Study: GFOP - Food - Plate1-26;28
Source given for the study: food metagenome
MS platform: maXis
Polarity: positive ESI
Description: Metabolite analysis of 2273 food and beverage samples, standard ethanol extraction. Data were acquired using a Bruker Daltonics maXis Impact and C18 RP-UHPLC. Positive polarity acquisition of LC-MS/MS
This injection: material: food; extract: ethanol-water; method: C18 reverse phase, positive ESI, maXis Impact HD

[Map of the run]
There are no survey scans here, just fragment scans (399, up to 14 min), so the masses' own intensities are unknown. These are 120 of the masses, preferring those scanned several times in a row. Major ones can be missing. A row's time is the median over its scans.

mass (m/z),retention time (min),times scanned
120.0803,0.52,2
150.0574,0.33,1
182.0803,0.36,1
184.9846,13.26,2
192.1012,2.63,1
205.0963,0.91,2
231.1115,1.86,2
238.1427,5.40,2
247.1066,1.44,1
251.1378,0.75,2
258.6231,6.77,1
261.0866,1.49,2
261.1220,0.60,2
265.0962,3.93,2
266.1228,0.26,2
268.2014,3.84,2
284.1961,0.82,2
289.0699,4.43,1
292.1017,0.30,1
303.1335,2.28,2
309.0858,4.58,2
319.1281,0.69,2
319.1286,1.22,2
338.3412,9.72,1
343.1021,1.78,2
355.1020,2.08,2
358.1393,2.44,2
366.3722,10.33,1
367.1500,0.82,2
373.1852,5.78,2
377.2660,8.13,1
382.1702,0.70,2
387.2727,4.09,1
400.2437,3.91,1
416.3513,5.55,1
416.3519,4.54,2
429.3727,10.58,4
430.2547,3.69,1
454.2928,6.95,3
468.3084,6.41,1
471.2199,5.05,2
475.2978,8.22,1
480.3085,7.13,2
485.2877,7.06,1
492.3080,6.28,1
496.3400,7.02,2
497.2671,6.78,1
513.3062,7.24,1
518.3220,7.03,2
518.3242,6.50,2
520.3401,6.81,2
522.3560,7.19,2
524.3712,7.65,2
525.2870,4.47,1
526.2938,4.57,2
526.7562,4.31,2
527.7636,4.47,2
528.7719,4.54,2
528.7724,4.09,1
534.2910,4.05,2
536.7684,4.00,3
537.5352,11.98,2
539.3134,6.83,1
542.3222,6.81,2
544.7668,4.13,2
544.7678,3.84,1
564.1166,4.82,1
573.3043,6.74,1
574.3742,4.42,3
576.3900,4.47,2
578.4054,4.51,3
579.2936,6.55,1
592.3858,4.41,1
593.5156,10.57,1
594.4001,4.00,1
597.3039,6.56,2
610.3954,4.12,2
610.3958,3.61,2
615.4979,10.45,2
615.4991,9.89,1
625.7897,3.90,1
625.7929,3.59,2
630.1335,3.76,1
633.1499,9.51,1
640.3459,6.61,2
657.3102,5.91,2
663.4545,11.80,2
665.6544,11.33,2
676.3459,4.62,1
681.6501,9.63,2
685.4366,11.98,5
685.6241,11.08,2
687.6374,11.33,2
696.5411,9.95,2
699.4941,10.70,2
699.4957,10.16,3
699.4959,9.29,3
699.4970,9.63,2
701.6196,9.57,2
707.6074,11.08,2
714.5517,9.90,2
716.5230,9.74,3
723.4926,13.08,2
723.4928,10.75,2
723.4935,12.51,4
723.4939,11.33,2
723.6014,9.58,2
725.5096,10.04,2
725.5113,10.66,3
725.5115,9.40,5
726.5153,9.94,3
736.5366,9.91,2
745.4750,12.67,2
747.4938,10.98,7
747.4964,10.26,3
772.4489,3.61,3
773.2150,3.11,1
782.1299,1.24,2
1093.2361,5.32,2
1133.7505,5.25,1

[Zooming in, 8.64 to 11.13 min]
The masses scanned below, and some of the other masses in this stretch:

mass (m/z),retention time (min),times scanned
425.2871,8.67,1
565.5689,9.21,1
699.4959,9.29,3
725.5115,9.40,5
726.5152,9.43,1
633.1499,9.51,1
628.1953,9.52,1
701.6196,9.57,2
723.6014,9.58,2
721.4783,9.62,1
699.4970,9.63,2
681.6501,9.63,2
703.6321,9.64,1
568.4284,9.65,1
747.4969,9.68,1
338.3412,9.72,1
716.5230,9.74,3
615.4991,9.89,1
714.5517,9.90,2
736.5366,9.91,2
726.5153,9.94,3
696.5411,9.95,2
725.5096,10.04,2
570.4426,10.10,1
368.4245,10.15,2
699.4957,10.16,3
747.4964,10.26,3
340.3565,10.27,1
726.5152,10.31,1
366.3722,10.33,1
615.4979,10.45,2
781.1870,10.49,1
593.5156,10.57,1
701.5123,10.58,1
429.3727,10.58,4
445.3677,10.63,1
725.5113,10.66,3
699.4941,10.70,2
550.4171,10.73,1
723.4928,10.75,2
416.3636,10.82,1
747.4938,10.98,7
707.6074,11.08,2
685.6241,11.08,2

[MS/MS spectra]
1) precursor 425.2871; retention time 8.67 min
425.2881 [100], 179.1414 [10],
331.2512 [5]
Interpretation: Ion formula probably C22H42NaO6+. Another ion of the same compound would help confirm this. Confidence 0.68.

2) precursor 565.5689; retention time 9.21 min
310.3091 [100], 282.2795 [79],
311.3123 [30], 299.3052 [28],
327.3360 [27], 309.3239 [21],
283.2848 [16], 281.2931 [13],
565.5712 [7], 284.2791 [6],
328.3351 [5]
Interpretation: Tentatively N-[2-(hexadecanoylamino)ethyl]octadecanamide, CCCCCCCCCCCCCCCCCC(=O)NCCNC(=O)CCCCCCCCCCCCCCC or a related isomer (C36H72N2O2, [M+H]+). Confidence 0.52.
Fragment ions:
m/z 281.2931 C18H37N2+
m/z 282.2795 C18H36NO+
m/z 299.3052 C18H39N2O+
m/z 309.3239 C20H41N2+
m/z 310.3091 C20H40NO+
m/z 327.3360 C20H43N2O+
Chance of each structure for C36H72N2O2 [M+H]+:
N-[2-(hexadecanoylamino)ethyl]octadecanamide, CCCCCCCCCCCCCCCCCC(=O)NCCNC(=O)CCCCCCCCCCCCCCC 0.43
other 0.57

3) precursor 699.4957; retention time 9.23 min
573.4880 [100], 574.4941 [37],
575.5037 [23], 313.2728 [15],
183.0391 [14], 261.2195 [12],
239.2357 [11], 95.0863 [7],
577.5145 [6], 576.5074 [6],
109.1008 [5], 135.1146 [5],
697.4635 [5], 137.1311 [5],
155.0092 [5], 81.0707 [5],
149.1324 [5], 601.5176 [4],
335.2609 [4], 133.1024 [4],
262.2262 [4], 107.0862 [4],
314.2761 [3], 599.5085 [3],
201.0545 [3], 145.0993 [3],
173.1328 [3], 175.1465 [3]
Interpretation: Tentatively CCC=CCC=CCC=CCCCCCCCC(=O)OC(COC(=O)CCCCCCCCCCCCCCC)COP(=O)(O)OCC or a related isomer (C39H71O8P, [M+H]+). Confidence 0.67.
Fragment ions:
m/z 81.0707 C6H9+
m/z 95.0863 C7H11+
m/z 109.1008 C8H13+
m/z 137.1311 C10H17+
m/z 149.1324 C11H17+
m/z 155.0092 C3H8O5P+
m/z 183.0391 C5H12O5P+
m/z 239.2357 C16H31O+
m/z 261.2195 C18H29O+
m/z 313.2728 C19H37O3+
m/z 573.4880 C37H65O4+ (loss of C2H7O4P)
m/z 575.5037 C37H67O4+ (loss of C2H5O4P)
m/z 577.5145 C37H69O4+ (loss of C2H3O4P)
m/z 601.5176 C39H69O4+ (loss of H3PO4)

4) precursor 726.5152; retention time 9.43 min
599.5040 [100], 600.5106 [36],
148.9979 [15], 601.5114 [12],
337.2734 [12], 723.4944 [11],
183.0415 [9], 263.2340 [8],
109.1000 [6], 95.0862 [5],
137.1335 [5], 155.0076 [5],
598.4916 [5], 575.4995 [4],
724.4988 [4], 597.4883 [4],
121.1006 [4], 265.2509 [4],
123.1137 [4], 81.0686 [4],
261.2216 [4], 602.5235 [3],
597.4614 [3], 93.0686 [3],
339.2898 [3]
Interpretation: Tentatively CCC=CCC=CCC=CCCCCCC(=O)OC(COC(=O)CCCCCCCCCC=CCCCCCCCC)COP(=O)(O)OCC or a related isomer (C41H73O8P, [M+H]+). The selected precursor is its M+1 isotope peak. Confidence 0.50.

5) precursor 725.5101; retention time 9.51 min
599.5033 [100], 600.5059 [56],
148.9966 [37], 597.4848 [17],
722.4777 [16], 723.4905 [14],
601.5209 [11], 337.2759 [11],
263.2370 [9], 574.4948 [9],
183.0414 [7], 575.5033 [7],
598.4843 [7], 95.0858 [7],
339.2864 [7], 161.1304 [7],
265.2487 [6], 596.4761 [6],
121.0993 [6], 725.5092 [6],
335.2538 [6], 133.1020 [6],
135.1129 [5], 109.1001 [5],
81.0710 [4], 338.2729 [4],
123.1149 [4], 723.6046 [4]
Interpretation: Ion C41H74O8P+, likely [M+H]+ of C41H73O8P; structure open. Confidence 0.94.
Fragment ions:
m/z 95.0858 C7H11+
m/z 109.1001 C8H13+
m/z 121.0993 C9H13+
m/z 133.1020 C10H13+
m/z 161.1304 C12H17+
m/z 263.2370 C18H31O+
m/z 335.2538 C21H35O3+
m/z 339.2864 C21H39O3+
m/z 575.5033 C37H67O4+ (loss of C4H7O4P)
m/z 599.5033 C39H67O4+ (loss of C2H7O4P)
m/z 601.5209 C39H69O4+ (loss of C2H5O4P)
m/z 725.5092 C41H74O8P+ (precursor)

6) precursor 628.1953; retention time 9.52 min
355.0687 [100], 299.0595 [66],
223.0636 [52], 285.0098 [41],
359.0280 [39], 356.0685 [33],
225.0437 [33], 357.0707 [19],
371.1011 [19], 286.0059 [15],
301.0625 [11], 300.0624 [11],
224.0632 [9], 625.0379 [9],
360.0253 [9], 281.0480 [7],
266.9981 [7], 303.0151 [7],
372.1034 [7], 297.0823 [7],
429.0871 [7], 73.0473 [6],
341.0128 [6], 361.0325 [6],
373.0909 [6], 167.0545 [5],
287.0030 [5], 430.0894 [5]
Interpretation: Likely siloxane background ion. Confidence 0.95.

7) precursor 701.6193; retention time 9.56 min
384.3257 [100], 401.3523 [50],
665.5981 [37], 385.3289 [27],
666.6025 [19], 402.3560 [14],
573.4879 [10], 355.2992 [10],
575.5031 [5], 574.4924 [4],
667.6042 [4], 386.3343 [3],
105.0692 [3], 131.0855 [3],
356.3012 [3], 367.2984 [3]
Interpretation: Ion formula probably C44H81N2O4+. Confidence 0.67.
Fragment ions:
m/z 355.2992 C25H39O+
m/z 384.3257 C26H42NO+
m/z 401.3523 C26H45N2O+
m/z 573.4879 C37H65O4+ (loss of C7H16N2)
m/z 575.5031 C37H67O4+ (loss of C7H14N2)
m/z 665.5981 C44H77N2O2+ (loss of 2 H2O)
Chance of each structure for C44H80N2O4 [M+H]+:
CCCCCCC(O)CCCCCCCCCCC(=O)NCc1cccc(CNC(=O)CCCCCCCCCCC(O)CCCCCC)c1 0.28
CCCCCCC(O)CCCCCCCCCCC(=O)NCc1ccc(CNC(=O)CCCCCCCCCCC(O)CCCCCC)cc1 0.17
CCCCCCCC(O)CCCCCCCCCC(=O)NCc1cccc(CNC(=O)CCCCCCCCCC(O)CCCCCCC)c1 0.03
other 0.52

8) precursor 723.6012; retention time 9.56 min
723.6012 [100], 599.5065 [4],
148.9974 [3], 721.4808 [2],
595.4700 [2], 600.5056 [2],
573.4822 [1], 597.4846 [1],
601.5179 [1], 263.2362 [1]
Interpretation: Ion formula probably C44H80N2NaO4+. Another ion of the same compound would help confirm this. Confidence 0.73.
Fragment ions:
m/z 263.2362 C18H31O+
m/z 595.4700 C37H64NaO4+ (loss of C7H16N2)
m/z 723.6012 C44H80N2NaO4+ (precursor)

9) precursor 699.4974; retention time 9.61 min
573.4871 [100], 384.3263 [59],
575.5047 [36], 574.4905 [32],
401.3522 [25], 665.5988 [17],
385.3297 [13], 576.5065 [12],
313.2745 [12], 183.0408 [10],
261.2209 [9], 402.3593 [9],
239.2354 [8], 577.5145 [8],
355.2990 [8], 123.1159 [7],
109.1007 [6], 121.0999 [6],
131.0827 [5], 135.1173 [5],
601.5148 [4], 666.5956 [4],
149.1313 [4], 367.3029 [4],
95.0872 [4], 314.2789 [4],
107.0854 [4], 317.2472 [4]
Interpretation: Tentatively CCC=CCC=CCC=CCCCCCCCC(=O)OC(COC(=O)CCCCCCCCCCCCCCC)COP(=O)(O)OCC or a related isomer (C39H71O8P, [M+H]+). This scan alone may not settle the call. Confidence 0.58.
Fragment ions:
m/z 109.1007 C8H13+
m/z 121.0999 C9H13+
m/z 123.1159 C9H15+
m/z 135.1173 C10H15+
m/z 149.1313 C11H17+
m/z 183.0408 C5H12O5P+
m/z 239.2354 C16H31O+
m/z 261.2209 C18H29O+
m/z 313.2745 C19H37O3+
m/z 355.2990 C25H39O+
m/z 573.4871 C37H65O4+ (loss of C2H7O4P)
m/z 575.5047 C37H67O4+ (loss of C2H5O4P)
m/z 577.5145 C37H69O4+ (loss of C2H3O4P)
m/z 601.5148 C39H69O4+ (loss of H3PO4)

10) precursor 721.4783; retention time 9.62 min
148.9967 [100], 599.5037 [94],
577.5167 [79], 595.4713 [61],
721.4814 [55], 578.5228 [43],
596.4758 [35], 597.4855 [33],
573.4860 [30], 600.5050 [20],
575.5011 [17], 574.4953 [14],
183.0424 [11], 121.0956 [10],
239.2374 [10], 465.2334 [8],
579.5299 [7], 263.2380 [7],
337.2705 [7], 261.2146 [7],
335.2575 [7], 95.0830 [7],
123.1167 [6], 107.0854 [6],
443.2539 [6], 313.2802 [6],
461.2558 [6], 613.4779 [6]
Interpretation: Ion formula probably C39H71NaO8P+. Confidence 0.58.
Fragment ions:
m/z 107.0854 C8H11+
m/z 123.1167 C9H15+
m/z 148.9967 C2H7NaO4P+
m/z 239.2374 C16H31O+
m/z 263.2380 C18H31O+
m/z 335.2575 C21H35O3+
m/z 465.2334 C23H39NaO6P+
m/z 579.5299 C37H71O4+ (loss of C2NaO4P)
m/z 597.4855 C37H66NaO4+ (loss of C2H5O4P)
m/z 721.4814 C39H71NaO8P+ (precursor)
Chance of each structure for C39H71O8P [M+Na]+:
CCC=CCC=CCC=CCCCCCCCC(=O)OC(COC(=O)CCCCCCCCCCCCCCC)COP(=O)(O)OCC 0.25
CCCC=CCC=CCCCCCCCC(=O)OC(COC(=O)CCCCCCCC=CCCCCCCCC)COP(=O)(O)OCC 0.10
CCCCC=CCCCCCCCC(=O)OCC(COP(=O)(O)OCC)OC(=O)CCCCCCCCCC=CCC=CCCCCC 0.08
CCCC=CCCCCCCCC(=O)OCC(COP(=O)(O)OCC)OC(=O)CCCCCCCCCC=CCC=CCCCCCC 0.03
other 0.54

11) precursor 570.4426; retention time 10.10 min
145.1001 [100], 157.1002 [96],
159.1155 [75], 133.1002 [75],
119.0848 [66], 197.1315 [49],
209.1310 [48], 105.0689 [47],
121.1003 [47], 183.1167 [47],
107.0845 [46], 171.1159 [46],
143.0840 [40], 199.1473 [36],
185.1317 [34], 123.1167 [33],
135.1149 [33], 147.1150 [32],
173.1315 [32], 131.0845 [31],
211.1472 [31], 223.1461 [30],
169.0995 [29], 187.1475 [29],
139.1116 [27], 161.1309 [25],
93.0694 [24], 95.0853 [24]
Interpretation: Low-mass fragments fit 123.1167 C9H15+, 119.0848 C9H11+, 95.0853 C7H11+, 93.0694 C7H9+.

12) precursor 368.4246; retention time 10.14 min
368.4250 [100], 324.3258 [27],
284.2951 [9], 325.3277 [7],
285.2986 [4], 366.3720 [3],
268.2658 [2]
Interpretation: Ion formula probably C25H54N+.

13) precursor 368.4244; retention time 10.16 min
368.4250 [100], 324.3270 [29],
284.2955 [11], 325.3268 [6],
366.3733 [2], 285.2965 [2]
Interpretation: Ion formula probably C25H54N+.

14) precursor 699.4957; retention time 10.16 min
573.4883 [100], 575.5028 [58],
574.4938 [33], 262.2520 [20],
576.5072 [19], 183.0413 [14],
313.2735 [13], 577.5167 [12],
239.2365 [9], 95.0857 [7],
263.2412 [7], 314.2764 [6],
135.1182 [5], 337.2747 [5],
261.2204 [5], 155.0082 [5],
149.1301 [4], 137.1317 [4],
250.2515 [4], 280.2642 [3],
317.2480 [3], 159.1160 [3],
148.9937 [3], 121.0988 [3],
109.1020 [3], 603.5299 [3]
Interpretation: Tentatively CCC=CCC=CCC=CCCCCCCCC(=O)OC(COC(=O)CCCCCCCCCCCCCCC)COP(=O)(O)OCC or a related isomer (C39H71O8P, [M+H]+). Confidence 0.64.
Fragment ions:
m/z 95.0857 C7H11+
m/z 155.0082 C3H8O5P+
m/z 183.0413 C5H12O5P+
m/z 239.2365 C16H31O+
m/z 261.2204 C18H29O+
m/z 313.2735 C19H37O3+
m/z 337.2747 C21H37O3+
m/z 573.4883 C37H65O4+ (loss of C2H7O4P)
m/z 575.5028 C37H67O4+ (loss of C2H5O4P)
m/z 577.5167 C37H69O4+ (loss of C2H3O4P)

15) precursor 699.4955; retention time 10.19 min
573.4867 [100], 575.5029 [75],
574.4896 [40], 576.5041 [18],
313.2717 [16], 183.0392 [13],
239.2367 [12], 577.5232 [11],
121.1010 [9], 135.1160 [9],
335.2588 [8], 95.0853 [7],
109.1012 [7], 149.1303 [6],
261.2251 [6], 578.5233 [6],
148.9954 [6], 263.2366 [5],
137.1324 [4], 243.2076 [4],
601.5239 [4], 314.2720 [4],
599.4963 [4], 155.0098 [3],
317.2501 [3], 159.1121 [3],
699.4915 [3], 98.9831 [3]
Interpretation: Tentatively CCC=CCC=CCC=CCCCCCCCC(=O)OC(COC(=O)CCCCCCCCCCCCCCC)COP(=O)(O)OCC or a related isomer (C39H71O8P, [M+H]+). Confidence 0.64.
Fragment ions:
m/z 95.0853 C7H11+
m/z 109.1012 C8H13+
m/z 121.1010 C9H13+
m/z 135.1160 C10H15+
m/z 137.1324 C10H17+
m/z 149.1303 C11H17+
m/z 183.0392 C5H12O5P+
m/z 239.2367 C16H31O+
m/z 243.2076 C18H27+
m/z 263.2366 C18H31O+
m/z 313.2717 C19H37O3+
m/z 335.2588 C21H35O3+
m/z 573.4867 C37H65O4+ (loss of C2H7O4P)
m/z 575.5029 C37H67O4+ (loss of C2H5O4P)
m/z 699.4915 C39H72O8P+ (precursor)

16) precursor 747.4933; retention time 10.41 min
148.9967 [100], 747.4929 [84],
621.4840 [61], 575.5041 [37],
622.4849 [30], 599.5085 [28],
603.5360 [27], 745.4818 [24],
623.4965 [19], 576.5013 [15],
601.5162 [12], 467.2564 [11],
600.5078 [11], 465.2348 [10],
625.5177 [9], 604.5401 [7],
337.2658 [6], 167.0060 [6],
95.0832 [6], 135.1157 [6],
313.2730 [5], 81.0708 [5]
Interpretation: Ion C41H73NaO8P+, likely [M+Na]+ of C41H73O8P; structure open. Confidence 0.96.
Fragment ions:
m/z 81.0708 C6H9+
m/z 135.1157 C10H15+
m/z 148.9967 C2H7NaO4P+
m/z 167.0060 C2H9NaO5P+
m/z 313.2730 C19H37O3+
m/z 575.5041 C37H67O4+ (loss of C4H6NaO4P)
m/z 603.5360 C39H71O4+ (loss of C2H2NaO4P)
m/z 623.4965 C39H68NaO4+ (loss of C2H5O4P)
m/z 625.5177 C39H70NaO4+ (loss of C2H3O4P)
m/z 747.4929 C41H73NaO8P+ (precursor)

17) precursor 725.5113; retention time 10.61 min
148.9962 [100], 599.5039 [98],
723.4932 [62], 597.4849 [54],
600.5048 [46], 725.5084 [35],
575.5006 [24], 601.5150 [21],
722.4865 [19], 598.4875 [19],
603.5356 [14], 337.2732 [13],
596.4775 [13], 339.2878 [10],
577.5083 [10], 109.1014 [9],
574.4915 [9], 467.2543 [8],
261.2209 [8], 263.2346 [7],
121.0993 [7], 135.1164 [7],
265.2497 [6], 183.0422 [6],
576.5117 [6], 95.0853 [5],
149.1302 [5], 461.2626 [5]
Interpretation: Ion formula probably C41H74O8P+. Confidence 0.88.
Fragment ions:
m/z 95.0853 C7H11+
m/z 109.1014 C8H13+
m/z 121.0993 C9H13+
m/z 135.1164 C10H15+
m/z 261.2209 C18H29O+
m/z 263.2346 C18H31O+
m/z 265.2497 C18H33O+
m/z 337.2732 C21H37O3+
m/z 339.2878 C21H39O3+
m/z 461.2626 C23H42O7P+
m/z 467.2543 C25H40O6P+
m/z 575.5006 C37H67O4+ (loss of C4H7O4P)
m/z 599.5039 C39H67O4+ (loss of C2H7O4P)
m/z 601.5150 C39H69O4+ (loss of C2H5O4P)
m/z 603.5356 C39H71O4+ (loss of C2H3O4P)
m/z 725.5084 C41H74O8P+ (precursor)

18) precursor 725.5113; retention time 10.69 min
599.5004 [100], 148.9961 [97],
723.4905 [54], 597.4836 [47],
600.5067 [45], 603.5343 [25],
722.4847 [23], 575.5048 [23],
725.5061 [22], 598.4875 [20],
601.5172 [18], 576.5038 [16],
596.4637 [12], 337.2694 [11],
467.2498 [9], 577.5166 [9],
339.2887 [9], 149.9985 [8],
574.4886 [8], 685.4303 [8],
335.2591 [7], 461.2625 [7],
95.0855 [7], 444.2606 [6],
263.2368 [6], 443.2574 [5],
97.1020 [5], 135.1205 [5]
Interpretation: Ion C39H75NaO8P+, likely [M+Na]+ of C39H75O8P; structure open. Confidence 0.94.
Fragment ions:
m/z 95.0855 C7H11+
m/z 97.1020 C7H13+
m/z 148.9961 C2H7NaO4P+
m/z 263.2368 C18H31O+
m/z 335.2591 C21H35O3+
m/z 339.2887 C21H39O3+
m/z 467.2498 C23H41NaO6P+
m/z 575.5048 C37H67O4+
m/z 599.5004 C37H68NaO4+ (loss of C2H7O4P)
m/z 601.5172 C37H70NaO4+ (loss of C2H5O4P)
m/z 603.5343 C37H72NaO4+ (loss of C2H3O4P)
m/z 725.5061 C39H75NaO8P+ (precursor)

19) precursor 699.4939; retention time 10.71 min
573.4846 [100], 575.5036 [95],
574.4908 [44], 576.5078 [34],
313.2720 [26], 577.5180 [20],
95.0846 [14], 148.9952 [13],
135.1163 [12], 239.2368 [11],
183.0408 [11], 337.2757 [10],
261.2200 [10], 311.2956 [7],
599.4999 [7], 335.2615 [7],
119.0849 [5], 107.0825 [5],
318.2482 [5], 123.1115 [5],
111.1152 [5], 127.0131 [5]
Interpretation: Tentatively CCC=CCC=CCC=CCCCCCCCC(=O)OC(COC(=O)CCCCCCCCCCCCCCC)COP(=O)(O)OCC or a related isomer (C39H71O8P, [M+H]+). Confidence 0.64.
Fragment ions:
m/z 95.0846 C7H11+
m/z 111.1152 C8H15+
m/z 119.0849 C9H11+
m/z 135.1163 C10H15+
m/z 183.0408 C5H12O5P+
m/z 239.2368 C16H31O+
m/z 261.2200 C18H29O+
m/z 311.2956 C20H39O2+
m/z 313.2720 C19H37O3+
m/z 573.4846 C37H65O4+ (loss of C2H7O4P)
m/z 575.5036 C37H67O4+ (loss of C2H5O4P)
m/z 577.5180 C37H69O4+ (loss of C2H3O4P)
m/z 599.4999 C39H67O4+

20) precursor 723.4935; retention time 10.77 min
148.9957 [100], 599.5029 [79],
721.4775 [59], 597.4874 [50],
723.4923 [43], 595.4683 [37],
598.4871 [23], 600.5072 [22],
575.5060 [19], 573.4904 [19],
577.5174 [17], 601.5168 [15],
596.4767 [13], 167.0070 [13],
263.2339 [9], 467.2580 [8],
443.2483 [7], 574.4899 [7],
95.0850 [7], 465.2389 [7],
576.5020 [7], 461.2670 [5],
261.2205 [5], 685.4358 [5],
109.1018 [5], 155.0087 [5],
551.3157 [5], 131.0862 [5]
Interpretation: Ion C41H72O8P+, likely [M+H]+ of C41H71O8P; structure open. This scan alone may not settle the call. Confidence 0.90.
Fragment ions:
m/z 95.0850 C7H11+
m/z 109.1018 C8H13+
m/z 131.0862 C10H11+
m/z 155.0087 C3H8O5P+
m/z 261.2205 C18H29O+
m/z 263.2339 C18H31O+
m/z 461.2670 C23H42O7P+
m/z 465.2389 C25H38O6P+
m/z 577.5174 C37H69O4+ (loss of C4H3O4P)
m/z 599.5029 C39H67O4+ (loss of C2H5O4P)
m/z 601.5168 C39H69O4+ (loss of C2H3O4P)
m/z 723.4923 C41H72O8P+ (precursor)
Chance of each structure for C41H71O8P [M+H]+:
CCC=CCC=CCC=CCCCCCCCC(=O)OC(COC(=O)CCCCCCCC=CCC=CCCCCC)COP(=O)(O)OCC 0.38
other 0.62

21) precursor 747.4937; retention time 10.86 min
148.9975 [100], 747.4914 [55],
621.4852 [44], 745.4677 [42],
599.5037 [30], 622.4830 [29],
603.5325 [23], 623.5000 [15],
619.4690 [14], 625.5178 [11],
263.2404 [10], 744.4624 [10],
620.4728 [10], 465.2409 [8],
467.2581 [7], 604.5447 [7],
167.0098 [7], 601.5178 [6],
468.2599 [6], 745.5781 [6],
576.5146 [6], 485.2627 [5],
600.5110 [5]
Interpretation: Tentatively CCCCCC=CCC=CCCCCCCCC(=O)OCC(COP(=O)(O)OCC)OC(=O)CCCCCCCC=CCC=CCCCCC or a related isomer (C41H73O8P, [M+Na]+). Confidence 0.50. Class: Glycerophospholipids.
Fragment ions:
m/z 148.9975 C2H7NaO4P+
m/z 599.5037 C39H67O4+ (loss of C2H6NaO4P)
m/z 623.5000 C39H68NaO4+ (loss of C2H5O4P)
m/z 625.5178 C39H70NaO4+ (loss of C2H3O4P)
m/z 747.4914 C41H73NaO8P+ (precursor)

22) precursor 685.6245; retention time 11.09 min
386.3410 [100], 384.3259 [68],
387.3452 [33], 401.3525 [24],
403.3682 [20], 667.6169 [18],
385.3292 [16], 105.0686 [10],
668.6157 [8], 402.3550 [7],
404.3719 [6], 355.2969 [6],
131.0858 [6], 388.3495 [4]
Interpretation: Ion formula probably C44H81N2O3+. Confidence 0.59.
Fragment ions:
m/z 105.0686 C8H9+
m/z 131.0858 C10H11+
m/z 384.3259 C26H42NO+
m/z 386.3410 C26H44NO+
m/z 401.3525 C26H45N2O+
m/z 403.3682 C26H47N2O+
Chance of each structure for C44H80N2O3 [M+H]+:
CCCCCCCCCCCCCCCCCC(=O)NCc1cccc(CNC(=O)CCCCCCCCCCC(O)CCCCCC)c1 0.26
other 0.74

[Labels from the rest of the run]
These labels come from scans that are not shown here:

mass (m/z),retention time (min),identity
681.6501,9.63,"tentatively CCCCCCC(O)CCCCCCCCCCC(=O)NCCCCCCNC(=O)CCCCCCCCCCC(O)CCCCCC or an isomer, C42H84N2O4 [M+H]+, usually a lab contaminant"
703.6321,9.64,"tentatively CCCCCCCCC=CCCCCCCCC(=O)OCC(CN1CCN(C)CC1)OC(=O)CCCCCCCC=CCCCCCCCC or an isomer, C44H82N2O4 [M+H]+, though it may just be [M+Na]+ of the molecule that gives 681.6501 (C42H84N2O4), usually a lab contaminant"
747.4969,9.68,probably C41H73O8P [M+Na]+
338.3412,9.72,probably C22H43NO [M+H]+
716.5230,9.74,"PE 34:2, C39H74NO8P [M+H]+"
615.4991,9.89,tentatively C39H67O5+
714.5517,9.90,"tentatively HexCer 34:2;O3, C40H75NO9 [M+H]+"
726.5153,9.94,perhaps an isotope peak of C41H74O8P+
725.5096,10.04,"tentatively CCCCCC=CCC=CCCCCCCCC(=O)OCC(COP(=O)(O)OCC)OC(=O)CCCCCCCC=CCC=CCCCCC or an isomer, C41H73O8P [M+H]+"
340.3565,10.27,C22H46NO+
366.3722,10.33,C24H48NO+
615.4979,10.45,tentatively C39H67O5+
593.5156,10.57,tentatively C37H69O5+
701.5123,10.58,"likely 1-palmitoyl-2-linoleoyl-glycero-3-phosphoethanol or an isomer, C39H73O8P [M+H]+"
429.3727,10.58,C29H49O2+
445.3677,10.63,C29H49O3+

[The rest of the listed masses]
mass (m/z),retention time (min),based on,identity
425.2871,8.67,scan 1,tentatively C22H42NaO6+
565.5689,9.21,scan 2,"tentatively N-[2-(hexadecanoylamino)ethyl]octadecanamide or an isomer, C36H72N2O2 [M+H]+, usually a lab contaminant"
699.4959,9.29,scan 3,"tentatively CCC=CCC=CCC=CCCCCCCCC(=O)OC(COC(=O)CCCCCCCCCCCCCCC)COP(=O)(O)OCC or an isomer, C39H71O8P [M+H]+"
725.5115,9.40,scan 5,probably C41H73O8P [M+H]+
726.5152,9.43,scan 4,perhaps an isotope peak of C41H74O8P+
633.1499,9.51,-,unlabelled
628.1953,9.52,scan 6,probably a siloxane background ion
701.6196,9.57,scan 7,tentatively C44H81N2O4+
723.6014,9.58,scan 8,tentatively C44H80N2NaO4+
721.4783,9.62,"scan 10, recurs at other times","tentatively C39H71NaO8P+ (perhaps background, or a peak's tail)"
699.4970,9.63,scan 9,"tentatively CCC=CCC=CCC=CCCCCCCCC(=O)OC(COC(=O)CCCCCCCCCCCCCCC)COP(=O)(O)OCC or an isomer, C39H71O8P [M+H]+"
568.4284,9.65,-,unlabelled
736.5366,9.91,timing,probably [M+Na]+ of the molecule that gives 714.5517 (tentatively HexCer 34:2;O3)
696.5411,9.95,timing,probably [M+H-H2O]+ of the molecule that gives 714.5517 (tentatively HexCer 34:2;O3)
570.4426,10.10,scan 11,unlabelled
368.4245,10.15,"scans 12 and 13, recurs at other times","tentatively C25H54N+ (perhaps background, or a peak's tail)"
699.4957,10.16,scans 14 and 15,"tentatively CCC=CCC=CCC=CCCCCCCCC(=O)OC(COC(=O)CCCCCCCCCCCCCCC)COP(=O)(O)OCC or an isomer, C39H71O8P [M+H]+"
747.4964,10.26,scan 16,probably C41H73O8P [M+Na]+
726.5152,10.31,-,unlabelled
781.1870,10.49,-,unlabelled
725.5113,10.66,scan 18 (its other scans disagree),probably C39H75O8P [M+Na]+
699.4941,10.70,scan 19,"tentatively CCC=CCC=CCC=CCCCCCCCC(=O)OC(COC(=O)CCCCCCCCCCCCCCC)COP(=O)(O)OCC or an isomer, C39H71O8P [M+H]+"
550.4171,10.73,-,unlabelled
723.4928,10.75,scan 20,probably C41H71O8P [M+H]+
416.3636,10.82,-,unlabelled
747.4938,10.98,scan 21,"tentatively CCCCCC=CCC=CCCCCCCCC(=O)OCC(COP(=O)(O)OCC)OC(=O)CCCCCCCC=CCC=CCCCCC or an isomer, C41H73O8P [M+Na]+"
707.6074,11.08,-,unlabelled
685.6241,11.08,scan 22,tentatively C44H81N2O3+

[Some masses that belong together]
- At 9.90 min, 3 masses probably come from one molecule, tentatively HexCer 34:2;O3 (C40H75NO9): 714.5517 [M+H]+, 736.5366 [M+Na]+ and 696.5411 [M+H-H2O]+.